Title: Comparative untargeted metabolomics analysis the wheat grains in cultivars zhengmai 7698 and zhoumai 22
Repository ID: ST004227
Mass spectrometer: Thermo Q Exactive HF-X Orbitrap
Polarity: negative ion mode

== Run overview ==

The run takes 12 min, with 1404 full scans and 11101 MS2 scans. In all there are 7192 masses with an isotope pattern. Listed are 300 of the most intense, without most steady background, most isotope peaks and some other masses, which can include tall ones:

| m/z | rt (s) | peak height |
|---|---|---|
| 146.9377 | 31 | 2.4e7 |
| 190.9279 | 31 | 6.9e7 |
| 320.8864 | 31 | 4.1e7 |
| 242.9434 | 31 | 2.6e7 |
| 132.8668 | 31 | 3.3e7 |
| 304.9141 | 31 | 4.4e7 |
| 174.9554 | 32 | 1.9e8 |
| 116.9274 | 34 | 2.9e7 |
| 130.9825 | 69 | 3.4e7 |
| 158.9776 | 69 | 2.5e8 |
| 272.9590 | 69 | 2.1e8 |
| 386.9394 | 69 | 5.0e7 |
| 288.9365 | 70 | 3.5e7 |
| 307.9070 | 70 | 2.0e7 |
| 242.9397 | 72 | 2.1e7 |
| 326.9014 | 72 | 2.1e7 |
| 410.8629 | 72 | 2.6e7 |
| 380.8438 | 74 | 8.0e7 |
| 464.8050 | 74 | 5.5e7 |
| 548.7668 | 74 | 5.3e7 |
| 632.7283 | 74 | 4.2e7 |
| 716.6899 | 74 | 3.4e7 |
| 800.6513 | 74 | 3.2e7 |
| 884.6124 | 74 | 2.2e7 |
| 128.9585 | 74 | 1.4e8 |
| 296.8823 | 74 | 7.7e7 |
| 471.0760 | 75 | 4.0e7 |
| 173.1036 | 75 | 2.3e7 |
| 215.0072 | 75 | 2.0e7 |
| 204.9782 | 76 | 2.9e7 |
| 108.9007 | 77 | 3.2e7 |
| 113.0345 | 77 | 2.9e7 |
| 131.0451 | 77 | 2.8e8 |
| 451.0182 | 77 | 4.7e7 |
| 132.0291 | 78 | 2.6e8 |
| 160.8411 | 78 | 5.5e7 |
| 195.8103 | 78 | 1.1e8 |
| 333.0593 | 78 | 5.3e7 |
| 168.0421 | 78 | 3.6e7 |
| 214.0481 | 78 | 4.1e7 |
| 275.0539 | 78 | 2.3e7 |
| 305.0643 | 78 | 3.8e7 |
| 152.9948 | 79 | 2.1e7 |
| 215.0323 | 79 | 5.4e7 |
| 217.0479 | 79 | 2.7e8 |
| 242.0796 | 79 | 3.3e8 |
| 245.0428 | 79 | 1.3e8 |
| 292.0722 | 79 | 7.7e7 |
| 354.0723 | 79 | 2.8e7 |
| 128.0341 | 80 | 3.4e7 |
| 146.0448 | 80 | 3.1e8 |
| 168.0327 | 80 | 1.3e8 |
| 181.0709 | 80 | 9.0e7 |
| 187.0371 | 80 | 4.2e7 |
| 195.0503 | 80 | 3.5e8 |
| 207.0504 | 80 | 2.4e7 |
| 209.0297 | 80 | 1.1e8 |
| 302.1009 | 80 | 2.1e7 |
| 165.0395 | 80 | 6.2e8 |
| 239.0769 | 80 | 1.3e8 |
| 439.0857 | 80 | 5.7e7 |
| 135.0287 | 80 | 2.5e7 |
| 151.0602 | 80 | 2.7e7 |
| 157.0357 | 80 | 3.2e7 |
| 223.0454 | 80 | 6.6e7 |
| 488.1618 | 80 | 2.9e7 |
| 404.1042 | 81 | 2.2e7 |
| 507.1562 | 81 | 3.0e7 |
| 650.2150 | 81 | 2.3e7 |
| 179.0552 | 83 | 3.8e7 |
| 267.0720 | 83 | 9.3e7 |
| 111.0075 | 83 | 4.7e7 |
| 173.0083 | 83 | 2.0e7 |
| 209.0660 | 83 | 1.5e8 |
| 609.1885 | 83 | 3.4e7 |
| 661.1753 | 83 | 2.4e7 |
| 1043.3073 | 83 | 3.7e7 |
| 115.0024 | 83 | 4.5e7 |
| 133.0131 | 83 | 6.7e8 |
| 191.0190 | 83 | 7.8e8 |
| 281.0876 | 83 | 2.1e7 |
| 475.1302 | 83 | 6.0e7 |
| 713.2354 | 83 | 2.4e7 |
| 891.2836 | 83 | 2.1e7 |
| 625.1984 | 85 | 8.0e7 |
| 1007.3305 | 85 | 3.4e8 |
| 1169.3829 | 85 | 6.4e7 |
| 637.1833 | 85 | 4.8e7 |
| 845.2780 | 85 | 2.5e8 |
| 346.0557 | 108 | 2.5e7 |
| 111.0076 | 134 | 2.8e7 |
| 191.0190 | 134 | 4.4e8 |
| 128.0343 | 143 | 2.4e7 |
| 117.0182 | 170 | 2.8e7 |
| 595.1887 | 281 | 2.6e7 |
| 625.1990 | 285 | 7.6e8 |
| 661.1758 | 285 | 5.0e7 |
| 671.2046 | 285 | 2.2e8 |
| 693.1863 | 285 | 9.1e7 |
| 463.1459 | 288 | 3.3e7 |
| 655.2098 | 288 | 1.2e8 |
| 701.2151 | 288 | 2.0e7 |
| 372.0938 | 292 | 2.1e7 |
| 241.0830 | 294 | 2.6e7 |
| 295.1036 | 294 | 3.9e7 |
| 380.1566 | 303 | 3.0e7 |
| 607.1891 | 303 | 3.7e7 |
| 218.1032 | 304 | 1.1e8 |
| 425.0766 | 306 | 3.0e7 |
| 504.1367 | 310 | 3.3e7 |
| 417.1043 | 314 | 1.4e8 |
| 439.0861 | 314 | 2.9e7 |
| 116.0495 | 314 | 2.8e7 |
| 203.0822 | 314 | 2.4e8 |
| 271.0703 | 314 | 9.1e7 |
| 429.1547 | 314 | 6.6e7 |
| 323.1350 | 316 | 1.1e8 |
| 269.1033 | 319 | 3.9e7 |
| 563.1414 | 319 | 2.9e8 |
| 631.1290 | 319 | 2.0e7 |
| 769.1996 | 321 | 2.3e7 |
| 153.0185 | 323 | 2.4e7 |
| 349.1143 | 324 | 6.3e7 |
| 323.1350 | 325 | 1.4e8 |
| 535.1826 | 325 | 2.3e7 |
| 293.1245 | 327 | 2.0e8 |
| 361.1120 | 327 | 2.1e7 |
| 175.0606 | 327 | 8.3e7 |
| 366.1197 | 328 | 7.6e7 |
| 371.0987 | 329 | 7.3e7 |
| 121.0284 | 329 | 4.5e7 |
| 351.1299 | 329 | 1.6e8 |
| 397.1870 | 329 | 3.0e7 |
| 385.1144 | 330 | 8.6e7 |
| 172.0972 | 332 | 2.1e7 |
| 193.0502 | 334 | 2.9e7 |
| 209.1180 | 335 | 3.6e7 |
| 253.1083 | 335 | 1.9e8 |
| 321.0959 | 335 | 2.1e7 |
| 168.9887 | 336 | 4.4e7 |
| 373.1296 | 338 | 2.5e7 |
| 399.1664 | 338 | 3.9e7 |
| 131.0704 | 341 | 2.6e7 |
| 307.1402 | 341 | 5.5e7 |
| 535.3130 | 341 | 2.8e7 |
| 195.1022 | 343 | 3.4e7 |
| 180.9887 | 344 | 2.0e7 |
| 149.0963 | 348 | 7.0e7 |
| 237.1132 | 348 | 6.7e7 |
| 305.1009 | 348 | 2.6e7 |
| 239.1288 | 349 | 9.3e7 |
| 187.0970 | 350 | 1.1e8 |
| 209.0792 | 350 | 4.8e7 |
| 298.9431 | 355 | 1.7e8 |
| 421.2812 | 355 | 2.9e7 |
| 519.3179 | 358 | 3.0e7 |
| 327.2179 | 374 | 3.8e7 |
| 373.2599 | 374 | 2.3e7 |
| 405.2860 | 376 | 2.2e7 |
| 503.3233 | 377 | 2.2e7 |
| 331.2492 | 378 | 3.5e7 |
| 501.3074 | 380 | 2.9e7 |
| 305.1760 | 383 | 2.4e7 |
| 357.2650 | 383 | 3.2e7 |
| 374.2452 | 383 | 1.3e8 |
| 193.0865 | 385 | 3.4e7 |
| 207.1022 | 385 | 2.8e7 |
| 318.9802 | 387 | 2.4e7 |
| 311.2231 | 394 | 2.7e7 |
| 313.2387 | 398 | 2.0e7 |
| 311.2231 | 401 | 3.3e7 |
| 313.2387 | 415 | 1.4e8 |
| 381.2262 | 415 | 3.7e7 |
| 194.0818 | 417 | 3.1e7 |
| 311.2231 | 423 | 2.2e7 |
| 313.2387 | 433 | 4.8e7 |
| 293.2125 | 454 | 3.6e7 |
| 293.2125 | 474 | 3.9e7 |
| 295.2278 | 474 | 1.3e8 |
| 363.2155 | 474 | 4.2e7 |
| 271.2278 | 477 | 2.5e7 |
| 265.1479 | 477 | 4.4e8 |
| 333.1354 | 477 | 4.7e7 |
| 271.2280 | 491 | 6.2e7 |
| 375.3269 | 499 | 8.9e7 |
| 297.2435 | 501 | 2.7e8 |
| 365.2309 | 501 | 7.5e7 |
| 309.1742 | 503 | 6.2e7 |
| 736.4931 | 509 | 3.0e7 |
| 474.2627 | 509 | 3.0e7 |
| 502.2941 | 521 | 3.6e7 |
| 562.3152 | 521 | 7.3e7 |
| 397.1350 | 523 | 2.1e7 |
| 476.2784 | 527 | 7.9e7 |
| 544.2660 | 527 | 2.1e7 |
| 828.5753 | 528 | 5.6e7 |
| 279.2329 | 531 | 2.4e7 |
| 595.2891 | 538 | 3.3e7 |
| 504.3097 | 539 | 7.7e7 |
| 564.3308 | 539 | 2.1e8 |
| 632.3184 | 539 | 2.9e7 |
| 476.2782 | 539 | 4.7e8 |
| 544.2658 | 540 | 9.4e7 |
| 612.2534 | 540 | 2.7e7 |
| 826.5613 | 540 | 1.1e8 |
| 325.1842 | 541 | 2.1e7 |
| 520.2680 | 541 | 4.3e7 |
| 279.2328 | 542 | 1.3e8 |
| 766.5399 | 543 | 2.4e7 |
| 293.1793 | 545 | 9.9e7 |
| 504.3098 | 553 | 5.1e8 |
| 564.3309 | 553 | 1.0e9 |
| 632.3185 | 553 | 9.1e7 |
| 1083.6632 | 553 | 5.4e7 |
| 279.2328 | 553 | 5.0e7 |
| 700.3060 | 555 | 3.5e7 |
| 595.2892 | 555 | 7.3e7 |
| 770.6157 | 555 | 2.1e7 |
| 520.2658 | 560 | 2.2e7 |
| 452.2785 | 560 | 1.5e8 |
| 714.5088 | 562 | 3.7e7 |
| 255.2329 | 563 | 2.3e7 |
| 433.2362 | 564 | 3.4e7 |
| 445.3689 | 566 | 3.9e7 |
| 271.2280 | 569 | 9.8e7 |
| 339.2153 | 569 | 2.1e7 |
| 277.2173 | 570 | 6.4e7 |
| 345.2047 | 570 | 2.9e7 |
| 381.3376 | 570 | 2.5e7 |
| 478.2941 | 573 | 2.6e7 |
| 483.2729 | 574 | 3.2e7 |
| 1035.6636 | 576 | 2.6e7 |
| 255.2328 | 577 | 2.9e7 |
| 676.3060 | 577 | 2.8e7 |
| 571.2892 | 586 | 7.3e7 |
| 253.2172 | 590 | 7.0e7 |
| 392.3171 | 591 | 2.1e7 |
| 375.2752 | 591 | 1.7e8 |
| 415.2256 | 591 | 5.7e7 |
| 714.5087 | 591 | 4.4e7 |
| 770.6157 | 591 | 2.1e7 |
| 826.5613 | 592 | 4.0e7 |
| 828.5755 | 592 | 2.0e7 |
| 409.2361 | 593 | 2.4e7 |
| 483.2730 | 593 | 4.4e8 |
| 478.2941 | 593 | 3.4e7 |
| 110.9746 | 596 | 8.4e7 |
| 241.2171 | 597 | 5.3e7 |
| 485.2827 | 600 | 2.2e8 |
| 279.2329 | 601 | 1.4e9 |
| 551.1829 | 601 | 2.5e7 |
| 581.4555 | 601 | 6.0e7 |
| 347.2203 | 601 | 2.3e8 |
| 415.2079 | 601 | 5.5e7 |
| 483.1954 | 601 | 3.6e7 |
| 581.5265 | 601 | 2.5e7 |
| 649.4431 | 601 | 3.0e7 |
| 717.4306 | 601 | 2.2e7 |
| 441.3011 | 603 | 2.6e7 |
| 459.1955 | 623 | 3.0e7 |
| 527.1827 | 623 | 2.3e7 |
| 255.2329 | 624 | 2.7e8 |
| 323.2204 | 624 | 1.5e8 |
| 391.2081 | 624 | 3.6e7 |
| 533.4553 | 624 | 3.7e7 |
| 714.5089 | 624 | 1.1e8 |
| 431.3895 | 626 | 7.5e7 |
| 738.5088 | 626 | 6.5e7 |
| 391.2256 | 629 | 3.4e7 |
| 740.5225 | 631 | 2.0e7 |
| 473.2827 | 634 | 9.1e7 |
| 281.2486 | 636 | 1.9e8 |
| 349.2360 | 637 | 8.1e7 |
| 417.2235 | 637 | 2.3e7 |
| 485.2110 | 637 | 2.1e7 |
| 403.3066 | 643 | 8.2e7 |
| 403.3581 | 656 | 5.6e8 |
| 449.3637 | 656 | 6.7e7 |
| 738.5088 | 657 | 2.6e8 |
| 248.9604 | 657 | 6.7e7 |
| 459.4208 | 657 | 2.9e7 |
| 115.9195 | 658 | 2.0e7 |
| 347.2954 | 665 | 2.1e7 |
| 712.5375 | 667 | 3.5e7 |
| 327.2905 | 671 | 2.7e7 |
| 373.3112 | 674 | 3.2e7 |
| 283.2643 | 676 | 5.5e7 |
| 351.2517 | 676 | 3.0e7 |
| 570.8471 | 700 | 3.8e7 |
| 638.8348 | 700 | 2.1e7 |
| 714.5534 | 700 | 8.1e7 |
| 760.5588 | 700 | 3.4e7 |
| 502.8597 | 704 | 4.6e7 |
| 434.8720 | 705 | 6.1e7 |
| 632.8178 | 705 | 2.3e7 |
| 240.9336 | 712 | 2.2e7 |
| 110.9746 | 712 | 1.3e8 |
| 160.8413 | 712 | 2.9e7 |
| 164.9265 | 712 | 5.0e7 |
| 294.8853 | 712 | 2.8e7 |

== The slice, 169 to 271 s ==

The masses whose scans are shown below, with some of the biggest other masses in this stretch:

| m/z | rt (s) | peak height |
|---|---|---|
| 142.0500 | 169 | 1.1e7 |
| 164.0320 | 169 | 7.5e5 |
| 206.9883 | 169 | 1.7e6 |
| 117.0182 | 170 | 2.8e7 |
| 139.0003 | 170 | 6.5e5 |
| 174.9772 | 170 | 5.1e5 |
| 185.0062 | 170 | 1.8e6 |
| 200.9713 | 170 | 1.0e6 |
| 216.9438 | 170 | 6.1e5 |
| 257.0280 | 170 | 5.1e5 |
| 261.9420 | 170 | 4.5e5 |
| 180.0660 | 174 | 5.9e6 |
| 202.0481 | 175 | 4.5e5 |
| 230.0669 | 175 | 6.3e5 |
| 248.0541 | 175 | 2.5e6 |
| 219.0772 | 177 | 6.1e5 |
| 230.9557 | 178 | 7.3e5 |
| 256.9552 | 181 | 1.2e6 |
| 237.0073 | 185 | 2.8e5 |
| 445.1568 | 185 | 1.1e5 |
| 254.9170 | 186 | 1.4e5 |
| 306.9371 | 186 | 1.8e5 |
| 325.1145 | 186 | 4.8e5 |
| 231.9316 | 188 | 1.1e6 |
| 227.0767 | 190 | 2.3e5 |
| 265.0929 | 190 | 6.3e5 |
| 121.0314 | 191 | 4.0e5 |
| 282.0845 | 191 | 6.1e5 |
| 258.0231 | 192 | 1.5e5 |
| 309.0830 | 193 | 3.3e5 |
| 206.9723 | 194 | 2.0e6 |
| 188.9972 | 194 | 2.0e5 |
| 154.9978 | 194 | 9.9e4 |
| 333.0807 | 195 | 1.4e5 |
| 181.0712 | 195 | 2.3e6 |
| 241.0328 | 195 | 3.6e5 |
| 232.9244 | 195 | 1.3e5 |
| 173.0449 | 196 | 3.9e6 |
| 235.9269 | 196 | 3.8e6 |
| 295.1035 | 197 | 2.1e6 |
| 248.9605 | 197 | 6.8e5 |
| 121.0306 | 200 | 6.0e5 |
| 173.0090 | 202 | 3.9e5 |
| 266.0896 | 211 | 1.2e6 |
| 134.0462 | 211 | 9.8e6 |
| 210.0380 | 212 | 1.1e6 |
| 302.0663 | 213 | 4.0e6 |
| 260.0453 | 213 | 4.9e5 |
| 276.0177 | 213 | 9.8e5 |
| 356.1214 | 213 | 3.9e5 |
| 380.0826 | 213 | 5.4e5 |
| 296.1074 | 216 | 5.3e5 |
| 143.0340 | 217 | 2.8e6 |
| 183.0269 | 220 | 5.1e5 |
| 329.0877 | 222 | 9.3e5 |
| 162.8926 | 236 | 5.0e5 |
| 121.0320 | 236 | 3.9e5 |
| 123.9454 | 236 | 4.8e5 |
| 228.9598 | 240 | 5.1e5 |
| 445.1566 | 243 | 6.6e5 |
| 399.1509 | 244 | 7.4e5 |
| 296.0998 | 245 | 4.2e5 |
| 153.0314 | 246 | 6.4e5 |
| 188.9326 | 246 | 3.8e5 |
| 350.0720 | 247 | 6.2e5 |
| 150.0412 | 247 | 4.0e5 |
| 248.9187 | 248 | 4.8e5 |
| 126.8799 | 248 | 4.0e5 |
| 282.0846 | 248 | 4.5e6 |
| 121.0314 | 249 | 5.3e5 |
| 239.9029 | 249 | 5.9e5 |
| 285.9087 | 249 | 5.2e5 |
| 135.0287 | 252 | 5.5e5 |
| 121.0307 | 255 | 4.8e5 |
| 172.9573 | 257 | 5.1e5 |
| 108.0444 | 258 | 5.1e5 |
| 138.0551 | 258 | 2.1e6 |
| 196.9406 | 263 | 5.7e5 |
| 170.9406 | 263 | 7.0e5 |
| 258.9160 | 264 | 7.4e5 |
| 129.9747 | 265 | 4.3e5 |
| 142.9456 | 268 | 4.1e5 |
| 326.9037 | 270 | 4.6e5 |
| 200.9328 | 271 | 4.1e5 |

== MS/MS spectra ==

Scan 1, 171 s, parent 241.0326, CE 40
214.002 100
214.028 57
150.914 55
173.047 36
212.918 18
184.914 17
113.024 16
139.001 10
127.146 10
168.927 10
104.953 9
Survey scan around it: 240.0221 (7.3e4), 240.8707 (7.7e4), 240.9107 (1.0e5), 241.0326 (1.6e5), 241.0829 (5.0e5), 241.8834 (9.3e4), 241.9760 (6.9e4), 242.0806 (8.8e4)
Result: Tentative composition C8H10NaO7-. Another ion of the same compound would help confirm this. Some main peaks are unassigned, so the spectrum may be mixed. The spectrum may be mixed.

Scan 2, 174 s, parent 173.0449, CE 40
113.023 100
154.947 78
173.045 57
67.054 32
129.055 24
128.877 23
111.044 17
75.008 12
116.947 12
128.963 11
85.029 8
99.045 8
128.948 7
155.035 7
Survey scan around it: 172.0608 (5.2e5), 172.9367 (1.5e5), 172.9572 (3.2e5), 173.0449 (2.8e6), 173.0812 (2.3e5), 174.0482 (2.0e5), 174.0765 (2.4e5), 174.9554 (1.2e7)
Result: Tentative composition C7H9O5-. Estimated probability 0.83.
Fragment ions:
  67.054: C5H7-
  75.008: C2H3O3-
  85.029: C4H5O2-
  99.045: C5H7O2-
  111.044: C6H7O2-
  113.023: C5H5O3-
  129.055: C6H9O3-
  173.045: precursor

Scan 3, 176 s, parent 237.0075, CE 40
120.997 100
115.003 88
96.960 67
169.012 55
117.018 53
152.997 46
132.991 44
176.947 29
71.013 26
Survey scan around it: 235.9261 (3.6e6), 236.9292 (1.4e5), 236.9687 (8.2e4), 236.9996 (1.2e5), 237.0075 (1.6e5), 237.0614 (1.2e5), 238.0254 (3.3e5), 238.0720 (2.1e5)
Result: Ion C7H9O7S-, likely [M-H]- of C7H10O7S; structure open. This scan alone may not settle the call. Estimated probability 0.84. The spectrum may be mixed.
Possible structures for C7H10O7S [M-H]- (probability):
  0.15 O=C(O)CC(SCC(O)C(=O)O)C(=O)O (in silico)
  0.85 none of these
Fragment ions:
  71.013: C3H3O2-
  96.960: HO4S-
  115.003: C4H3O4-
  117.018: C4H5O4-
  120.997: C3H5O3S-
  169.012: C7H5O5-

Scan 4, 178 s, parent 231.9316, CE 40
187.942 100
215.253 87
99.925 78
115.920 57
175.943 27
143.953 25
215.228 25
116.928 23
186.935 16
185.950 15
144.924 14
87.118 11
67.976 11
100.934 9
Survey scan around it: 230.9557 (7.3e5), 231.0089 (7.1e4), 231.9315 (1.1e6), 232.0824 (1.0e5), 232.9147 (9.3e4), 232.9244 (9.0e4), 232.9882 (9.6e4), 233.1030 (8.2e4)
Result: Likely inorganic or metal-containing ion. Estimated probability 0.80.

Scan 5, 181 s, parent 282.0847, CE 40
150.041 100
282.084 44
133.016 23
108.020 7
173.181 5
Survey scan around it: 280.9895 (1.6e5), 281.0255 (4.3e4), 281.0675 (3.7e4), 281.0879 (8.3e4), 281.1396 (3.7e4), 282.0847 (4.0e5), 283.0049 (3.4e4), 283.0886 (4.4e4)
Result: Likely Guanosine, Nc1nc2c(ncn2C2OC(CO)C(O)C2O)c(=O)[nH]1 (C10H13N5O5, [M-H]-). Estimated probability 0.83. Likely class: Purine nucleosides.
Possible structures for C10H13N5O5 [M-H]- (probability):
  0.83 Guanosine, Nc1nc2c(ncn2C2OC(CO)C(O)C2O)c(=O)[nH]1
  0.17 none of these
Fragment ions:
  108.020: C4H2N3O-
  150.041: C5H4N5O- (*n1cnc2c(=O)[nH]c(N)nc21)
  282.084: precursor

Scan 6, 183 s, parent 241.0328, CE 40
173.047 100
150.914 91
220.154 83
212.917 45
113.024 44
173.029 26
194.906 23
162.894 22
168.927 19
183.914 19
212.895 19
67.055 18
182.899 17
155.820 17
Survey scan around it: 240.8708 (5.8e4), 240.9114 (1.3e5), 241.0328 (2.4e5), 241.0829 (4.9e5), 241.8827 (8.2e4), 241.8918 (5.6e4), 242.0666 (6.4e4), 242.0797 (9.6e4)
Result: Likely inorganic or metal-containing ion. Estimated probability 0.80. The spectrum may be mixed.

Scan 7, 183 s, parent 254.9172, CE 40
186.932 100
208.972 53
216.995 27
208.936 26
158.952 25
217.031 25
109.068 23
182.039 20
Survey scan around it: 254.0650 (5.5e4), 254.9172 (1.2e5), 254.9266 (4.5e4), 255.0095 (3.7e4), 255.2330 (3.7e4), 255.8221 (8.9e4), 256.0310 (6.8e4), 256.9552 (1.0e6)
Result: Likely inorganic or metal-containing ion. Estimated probability 0.80. The spectrum may be mixed.

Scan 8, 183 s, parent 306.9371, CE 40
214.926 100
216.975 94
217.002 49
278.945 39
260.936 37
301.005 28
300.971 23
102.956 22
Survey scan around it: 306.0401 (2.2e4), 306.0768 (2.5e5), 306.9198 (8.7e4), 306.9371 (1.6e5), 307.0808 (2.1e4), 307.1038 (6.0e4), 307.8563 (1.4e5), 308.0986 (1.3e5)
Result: Likely inorganic or metal-containing ion. Estimated probability 0.80. The spectrum may be mixed.

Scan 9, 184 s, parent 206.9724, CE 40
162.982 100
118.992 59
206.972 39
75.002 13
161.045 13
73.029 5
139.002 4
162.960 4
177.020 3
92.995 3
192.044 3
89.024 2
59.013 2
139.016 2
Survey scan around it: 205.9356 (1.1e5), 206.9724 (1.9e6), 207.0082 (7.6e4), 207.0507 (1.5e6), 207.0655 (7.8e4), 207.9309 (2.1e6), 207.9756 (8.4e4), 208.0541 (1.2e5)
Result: Mass differences fit CO2 to 162.982.

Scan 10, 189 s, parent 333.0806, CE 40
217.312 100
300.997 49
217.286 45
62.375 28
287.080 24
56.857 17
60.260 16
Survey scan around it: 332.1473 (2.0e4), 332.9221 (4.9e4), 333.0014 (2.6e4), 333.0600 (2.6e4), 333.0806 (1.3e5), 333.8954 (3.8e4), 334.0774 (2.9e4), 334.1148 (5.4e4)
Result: Tentative composition C11H18NaO10-. Another ion of the same compound would help confirm this. Some main peaks are unassigned, so the spectrum may be mixed.

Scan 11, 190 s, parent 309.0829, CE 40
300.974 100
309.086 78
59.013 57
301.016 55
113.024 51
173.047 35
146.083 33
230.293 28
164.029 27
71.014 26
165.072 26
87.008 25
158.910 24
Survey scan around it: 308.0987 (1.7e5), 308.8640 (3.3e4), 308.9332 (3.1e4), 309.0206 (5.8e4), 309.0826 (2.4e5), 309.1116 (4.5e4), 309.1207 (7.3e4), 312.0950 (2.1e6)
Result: Unknown. The spectrum may be mixed.

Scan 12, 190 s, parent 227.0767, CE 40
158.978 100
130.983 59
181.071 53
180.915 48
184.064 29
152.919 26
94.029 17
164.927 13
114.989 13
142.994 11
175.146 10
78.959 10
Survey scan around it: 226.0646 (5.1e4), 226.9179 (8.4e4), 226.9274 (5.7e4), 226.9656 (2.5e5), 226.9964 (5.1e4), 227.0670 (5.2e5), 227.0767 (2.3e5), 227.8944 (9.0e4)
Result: Tentative composition C7H15O8-. Another ion of the same compound would help confirm this. Some main peaks are unassigned, so the spectrum may be mixed. The spectrum may be mixed.

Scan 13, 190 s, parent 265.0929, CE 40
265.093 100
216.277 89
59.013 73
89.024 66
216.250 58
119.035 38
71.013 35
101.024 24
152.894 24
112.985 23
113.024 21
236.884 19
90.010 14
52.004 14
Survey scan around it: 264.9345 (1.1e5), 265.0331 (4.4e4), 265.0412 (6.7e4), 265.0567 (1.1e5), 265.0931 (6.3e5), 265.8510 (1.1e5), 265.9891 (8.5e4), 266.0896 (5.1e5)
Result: Mass differences fit C6H10O4 to 119.035.

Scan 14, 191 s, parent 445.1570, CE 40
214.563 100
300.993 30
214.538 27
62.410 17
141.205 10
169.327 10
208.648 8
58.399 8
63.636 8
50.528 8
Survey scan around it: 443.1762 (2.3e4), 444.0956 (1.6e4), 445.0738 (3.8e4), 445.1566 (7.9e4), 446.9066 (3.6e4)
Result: Tentative composition C16H29O14-. Another ion of the same compound would help confirm this. Some main peaks are unassigned, so the spectrum may be mixed.

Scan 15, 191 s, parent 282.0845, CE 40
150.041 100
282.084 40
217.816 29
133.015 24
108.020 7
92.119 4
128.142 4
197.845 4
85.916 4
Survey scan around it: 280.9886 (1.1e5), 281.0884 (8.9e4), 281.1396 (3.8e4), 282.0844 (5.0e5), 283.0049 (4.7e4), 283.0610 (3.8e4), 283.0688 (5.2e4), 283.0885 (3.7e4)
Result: Likely Guanosine, Nc1nc2c(ncn2C2OC(CO)C(O)C2O)c(=O)[nH]1 (C10H13N5O5, [M-H]-). Estimated probability 0.80.
Possible structures for C10H13N5O5 [M-H]- (probability):
  0.80 Guanosine, Nc1nc2c(ncn2C2OC(CO)C(O)C2O)c(=O)[nH]1
  0.20 none of these
Fragment ions:
  108.020: C4H2N3O-
  150.041: C5H4N5O- (*n1cnc2c(=O)[nH]c(N)nc21)
  282.084: precursor

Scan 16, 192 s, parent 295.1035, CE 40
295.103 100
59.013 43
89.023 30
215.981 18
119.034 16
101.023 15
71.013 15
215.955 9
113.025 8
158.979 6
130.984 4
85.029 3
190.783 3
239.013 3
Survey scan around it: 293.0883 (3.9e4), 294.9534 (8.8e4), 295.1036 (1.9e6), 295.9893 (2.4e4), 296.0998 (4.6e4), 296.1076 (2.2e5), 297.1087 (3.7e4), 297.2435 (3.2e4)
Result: No annotation.

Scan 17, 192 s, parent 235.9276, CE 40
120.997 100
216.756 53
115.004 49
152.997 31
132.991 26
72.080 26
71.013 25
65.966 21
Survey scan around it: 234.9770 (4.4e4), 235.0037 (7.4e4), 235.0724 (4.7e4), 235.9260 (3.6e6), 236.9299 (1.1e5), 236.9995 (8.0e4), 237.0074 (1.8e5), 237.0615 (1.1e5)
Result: No annotation.

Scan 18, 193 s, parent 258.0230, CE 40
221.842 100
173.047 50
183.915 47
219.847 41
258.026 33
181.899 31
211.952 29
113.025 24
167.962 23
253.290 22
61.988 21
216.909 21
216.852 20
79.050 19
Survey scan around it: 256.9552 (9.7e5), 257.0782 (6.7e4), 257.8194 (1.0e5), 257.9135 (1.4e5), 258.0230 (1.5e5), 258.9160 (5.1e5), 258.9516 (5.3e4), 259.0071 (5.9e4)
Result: Likely inorganic or metal-containing ion. Estimated probability 0.80. The spectrum may be mixed.

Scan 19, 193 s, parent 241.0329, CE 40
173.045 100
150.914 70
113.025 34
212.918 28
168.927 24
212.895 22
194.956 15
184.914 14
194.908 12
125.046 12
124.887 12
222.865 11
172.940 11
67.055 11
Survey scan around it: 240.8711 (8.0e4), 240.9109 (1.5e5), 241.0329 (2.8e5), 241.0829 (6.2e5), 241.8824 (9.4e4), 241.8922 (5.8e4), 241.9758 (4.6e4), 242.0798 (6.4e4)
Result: Tentative composition C8H10NaO7-. Another ion of the same compound would help confirm this. The spectrum may be mixed.

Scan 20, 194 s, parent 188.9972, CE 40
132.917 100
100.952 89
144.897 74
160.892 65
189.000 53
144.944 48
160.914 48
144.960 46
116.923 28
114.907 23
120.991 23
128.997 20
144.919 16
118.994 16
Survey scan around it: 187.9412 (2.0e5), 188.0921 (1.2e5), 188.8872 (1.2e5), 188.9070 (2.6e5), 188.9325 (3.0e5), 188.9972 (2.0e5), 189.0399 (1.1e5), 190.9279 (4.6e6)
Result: Likely inorganic or metal-containing ion. Estimated probability 0.80. The spectrum may be mixed.

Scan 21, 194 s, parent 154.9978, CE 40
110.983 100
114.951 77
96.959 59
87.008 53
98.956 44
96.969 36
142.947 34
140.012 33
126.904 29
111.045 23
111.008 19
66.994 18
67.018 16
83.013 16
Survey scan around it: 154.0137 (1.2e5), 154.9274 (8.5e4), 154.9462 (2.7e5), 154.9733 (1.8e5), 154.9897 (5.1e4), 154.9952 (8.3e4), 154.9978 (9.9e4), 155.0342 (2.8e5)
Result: No annotation. The spectrum may be mixed.

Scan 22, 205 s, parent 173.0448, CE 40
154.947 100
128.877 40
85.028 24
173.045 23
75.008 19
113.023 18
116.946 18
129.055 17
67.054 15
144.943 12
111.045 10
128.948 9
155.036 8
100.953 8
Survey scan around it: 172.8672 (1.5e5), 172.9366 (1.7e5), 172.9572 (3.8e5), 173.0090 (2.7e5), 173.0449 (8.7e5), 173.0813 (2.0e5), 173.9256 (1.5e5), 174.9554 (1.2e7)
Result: Tentative composition C7H9O5-. Some main peaks are unassigned, so the spectrum may be mixed. The spectrum may be mixed.

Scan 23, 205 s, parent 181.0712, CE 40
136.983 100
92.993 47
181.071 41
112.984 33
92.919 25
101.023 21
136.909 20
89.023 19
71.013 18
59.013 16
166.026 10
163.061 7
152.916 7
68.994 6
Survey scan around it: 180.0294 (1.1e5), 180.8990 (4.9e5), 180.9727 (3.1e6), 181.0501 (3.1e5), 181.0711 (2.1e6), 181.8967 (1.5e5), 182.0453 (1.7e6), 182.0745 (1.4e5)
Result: Ion formula C6H13O6-; adduct and structure open. This scan alone may not settle the call. Some main peaks are unassigned, so the spectrum may be mixed. The spectrum may be mixed.

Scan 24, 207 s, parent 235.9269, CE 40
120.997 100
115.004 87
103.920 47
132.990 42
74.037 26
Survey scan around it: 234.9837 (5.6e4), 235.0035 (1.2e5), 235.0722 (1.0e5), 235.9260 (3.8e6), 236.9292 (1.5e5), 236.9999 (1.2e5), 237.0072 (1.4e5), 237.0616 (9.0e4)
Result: Likely inorganic or metal-containing ion. This scan alone may not settle the call. Estimated probability 0.78.

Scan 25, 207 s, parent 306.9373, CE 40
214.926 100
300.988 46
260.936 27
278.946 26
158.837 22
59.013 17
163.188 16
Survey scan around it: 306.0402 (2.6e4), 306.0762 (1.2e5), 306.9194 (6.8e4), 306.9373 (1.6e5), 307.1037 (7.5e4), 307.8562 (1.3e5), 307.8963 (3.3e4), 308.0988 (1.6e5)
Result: Likely inorganic or metal-containing ion. Estimated probability 0.80. The spectrum may be mixed.

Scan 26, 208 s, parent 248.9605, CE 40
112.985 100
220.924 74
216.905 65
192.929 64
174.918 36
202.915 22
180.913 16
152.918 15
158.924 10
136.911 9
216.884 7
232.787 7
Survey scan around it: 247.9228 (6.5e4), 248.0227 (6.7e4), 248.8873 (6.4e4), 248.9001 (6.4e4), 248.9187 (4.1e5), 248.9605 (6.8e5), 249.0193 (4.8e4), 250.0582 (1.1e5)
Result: Likely inorganic or metal-containing ion. Estimated probability 0.80. The spectrum may be mixed.

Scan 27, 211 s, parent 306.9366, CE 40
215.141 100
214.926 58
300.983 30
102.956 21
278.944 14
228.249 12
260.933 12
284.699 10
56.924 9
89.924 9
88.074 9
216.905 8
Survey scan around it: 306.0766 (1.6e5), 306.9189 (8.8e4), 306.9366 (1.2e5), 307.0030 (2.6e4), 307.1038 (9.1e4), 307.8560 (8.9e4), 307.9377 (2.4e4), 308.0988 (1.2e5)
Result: Likely inorganic or metal-containing ion. This scan alone may not settle the call. Estimated probability 0.78. The spectrum may be mixed.

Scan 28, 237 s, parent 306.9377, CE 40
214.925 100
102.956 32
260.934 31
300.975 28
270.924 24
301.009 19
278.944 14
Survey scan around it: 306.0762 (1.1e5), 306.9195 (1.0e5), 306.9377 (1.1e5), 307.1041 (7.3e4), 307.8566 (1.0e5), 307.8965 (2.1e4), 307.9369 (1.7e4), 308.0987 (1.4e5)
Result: Likely inorganic or metal-containing ion. Estimated probability 0.80. The spectrum may be mixed.

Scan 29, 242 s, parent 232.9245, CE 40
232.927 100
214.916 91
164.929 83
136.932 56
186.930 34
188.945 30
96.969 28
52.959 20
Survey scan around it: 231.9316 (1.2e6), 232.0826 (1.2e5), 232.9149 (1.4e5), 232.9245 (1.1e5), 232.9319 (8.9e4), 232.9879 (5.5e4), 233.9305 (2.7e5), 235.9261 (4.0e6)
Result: Likely inorganic or metal-containing ion. Estimated probability 0.80. The spectrum may be mixed.

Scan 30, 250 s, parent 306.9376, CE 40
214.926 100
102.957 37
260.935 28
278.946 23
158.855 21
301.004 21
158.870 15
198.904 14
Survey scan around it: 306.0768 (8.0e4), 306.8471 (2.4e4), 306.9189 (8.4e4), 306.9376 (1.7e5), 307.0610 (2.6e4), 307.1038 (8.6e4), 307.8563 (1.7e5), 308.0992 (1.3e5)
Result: Likely inorganic or metal-containing ion. Estimated probability 0.80. The spectrum may be mixed.

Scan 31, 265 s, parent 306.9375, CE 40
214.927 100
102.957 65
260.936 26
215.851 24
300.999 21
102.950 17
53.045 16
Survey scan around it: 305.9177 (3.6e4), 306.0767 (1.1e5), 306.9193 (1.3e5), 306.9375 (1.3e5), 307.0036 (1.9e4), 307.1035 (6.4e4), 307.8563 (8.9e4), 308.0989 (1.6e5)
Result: Likely inorganic or metal-containing ion. Estimated probability 0.80. The spectrum may be mixed.

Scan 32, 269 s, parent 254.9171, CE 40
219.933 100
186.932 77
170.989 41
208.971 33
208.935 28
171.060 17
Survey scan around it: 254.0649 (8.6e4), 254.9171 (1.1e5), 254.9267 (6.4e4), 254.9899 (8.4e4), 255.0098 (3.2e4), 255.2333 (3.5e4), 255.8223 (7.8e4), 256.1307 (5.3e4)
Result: Likely inorganic or metal-containing ion. Estimated probability 0.65. The spectrum may be mixed.

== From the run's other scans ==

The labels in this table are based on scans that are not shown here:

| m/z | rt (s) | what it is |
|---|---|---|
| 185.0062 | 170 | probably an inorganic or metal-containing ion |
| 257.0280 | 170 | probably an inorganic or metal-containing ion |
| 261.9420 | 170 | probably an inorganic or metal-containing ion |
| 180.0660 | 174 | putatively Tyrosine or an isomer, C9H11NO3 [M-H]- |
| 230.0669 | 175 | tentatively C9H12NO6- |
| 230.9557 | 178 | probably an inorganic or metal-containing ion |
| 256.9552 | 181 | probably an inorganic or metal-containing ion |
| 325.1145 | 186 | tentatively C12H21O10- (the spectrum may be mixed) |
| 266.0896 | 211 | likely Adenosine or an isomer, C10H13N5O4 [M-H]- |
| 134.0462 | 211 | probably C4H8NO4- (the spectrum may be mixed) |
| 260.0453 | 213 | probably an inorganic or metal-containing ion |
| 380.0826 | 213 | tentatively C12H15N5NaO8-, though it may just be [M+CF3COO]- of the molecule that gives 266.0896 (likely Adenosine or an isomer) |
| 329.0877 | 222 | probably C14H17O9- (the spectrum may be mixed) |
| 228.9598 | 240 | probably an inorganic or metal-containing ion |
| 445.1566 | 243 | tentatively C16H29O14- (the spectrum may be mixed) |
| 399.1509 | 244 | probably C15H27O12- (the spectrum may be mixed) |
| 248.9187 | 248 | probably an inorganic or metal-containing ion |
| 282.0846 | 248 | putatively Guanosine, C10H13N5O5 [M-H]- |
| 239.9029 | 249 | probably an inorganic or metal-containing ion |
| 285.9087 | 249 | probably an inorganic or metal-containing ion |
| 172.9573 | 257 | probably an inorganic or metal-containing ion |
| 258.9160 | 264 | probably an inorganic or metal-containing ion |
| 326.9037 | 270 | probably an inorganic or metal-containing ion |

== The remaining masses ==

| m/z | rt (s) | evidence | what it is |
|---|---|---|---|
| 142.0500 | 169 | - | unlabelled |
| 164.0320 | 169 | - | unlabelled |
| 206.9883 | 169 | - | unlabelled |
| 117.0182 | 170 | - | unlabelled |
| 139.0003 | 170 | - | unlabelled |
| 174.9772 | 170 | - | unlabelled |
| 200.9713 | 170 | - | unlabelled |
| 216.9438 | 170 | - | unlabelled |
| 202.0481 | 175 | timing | probably [M+Na-2H]- of the molecule that gives 180.0660 (putatively Tyrosine or an isomer) |
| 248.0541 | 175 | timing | probably [M-H+HCOONa]- of the molecule that gives 180.0660 (putatively Tyrosine or an isomer) |
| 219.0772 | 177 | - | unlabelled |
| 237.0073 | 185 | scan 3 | probably C7H10O7S [M-H]- (the spectrum may be mixed) |
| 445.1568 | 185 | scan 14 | tentatively C16H29O14- (the spectrum may be mixed) |
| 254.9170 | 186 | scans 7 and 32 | probably an inorganic or metal-containing ion |
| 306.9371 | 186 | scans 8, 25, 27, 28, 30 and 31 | probably an inorganic or metal-containing ion |
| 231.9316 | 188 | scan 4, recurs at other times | probably an inorganic or metal-containing ion (perhaps background, or a peak's tail) |
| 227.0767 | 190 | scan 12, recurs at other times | tentatively C7H15O8- (the spectrum may be mixed) (perhaps background, or a peak's tail) |
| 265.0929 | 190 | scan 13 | unlabelled |
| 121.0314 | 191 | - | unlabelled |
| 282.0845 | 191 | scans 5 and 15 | likely Guanosine, C10H13N5O5 [M-H]- |
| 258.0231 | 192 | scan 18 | probably an inorganic or metal-containing ion |
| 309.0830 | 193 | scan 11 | unlabelled |
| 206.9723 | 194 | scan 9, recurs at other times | unlabelled (perhaps background, or a peak's tail) |
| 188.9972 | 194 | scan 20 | probably an inorganic or metal-containing ion |
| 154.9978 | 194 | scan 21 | unlabelled |
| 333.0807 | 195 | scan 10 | tentatively C11H18NaO10- (the spectrum may be mixed) |
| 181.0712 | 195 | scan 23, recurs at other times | probably C6H13O6- (the spectrum may be mixed) (perhaps background, or a peak's tail) |
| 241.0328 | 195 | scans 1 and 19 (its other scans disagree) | tentatively C8H10NaO7- (the spectrum may be mixed) |
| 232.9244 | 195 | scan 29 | probably an inorganic or metal-containing ion |
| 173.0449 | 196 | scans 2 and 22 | tentatively C7H9O5- |
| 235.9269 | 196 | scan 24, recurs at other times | probably an inorganic or metal-containing ion (perhaps background, or a peak's tail) |
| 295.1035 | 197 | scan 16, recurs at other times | unlabelled (perhaps background, or a peak's tail) |
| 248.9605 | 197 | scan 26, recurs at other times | probably an inorganic or metal-containing ion (perhaps background, or a peak's tail) |
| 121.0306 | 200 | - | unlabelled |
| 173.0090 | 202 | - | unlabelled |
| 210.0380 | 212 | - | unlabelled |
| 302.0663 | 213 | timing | probably [M+Cl]- of the molecule that gives 266.0896 (likely Adenosine or an isomer) |
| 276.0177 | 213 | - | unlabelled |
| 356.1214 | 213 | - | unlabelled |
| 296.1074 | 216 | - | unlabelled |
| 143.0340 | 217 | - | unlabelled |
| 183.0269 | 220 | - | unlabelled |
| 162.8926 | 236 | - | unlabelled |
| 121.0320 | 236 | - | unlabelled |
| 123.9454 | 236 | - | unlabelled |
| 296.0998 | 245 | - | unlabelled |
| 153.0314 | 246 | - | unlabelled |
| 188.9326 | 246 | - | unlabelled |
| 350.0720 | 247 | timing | probably [M-H+HCOONa]- of the molecule that gives 282.0846 (putatively Guanosine) |
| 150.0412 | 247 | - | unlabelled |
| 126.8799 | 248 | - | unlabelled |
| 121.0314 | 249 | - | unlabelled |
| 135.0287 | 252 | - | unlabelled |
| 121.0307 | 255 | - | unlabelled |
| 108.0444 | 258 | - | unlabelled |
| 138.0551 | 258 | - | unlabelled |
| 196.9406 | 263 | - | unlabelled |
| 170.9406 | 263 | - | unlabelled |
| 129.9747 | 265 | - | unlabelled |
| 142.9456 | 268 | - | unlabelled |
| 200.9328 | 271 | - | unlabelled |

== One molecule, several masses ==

- At 174 s, 3 masses probably come from one molecule, putatively Tyrosine or an isomer (C9H11NO3): 180.0660 [M-H]-, 202.0481 [M+Na-2H]- and 248.0541 [M-H+HCOONa]-.
- At 211 s, 2 masses probably come from one molecule, likely Adenosine or an isomer (C10H13N5O4): 266.0896 [M-H]- and 302.0663 [M+Cl]-.
- At 248 s, 2 masses probably come from one molecule, putatively Guanosine (C10H13N5O5): 282.0846 [M-H]- and 350.0720 [M-H+HCOONa]-.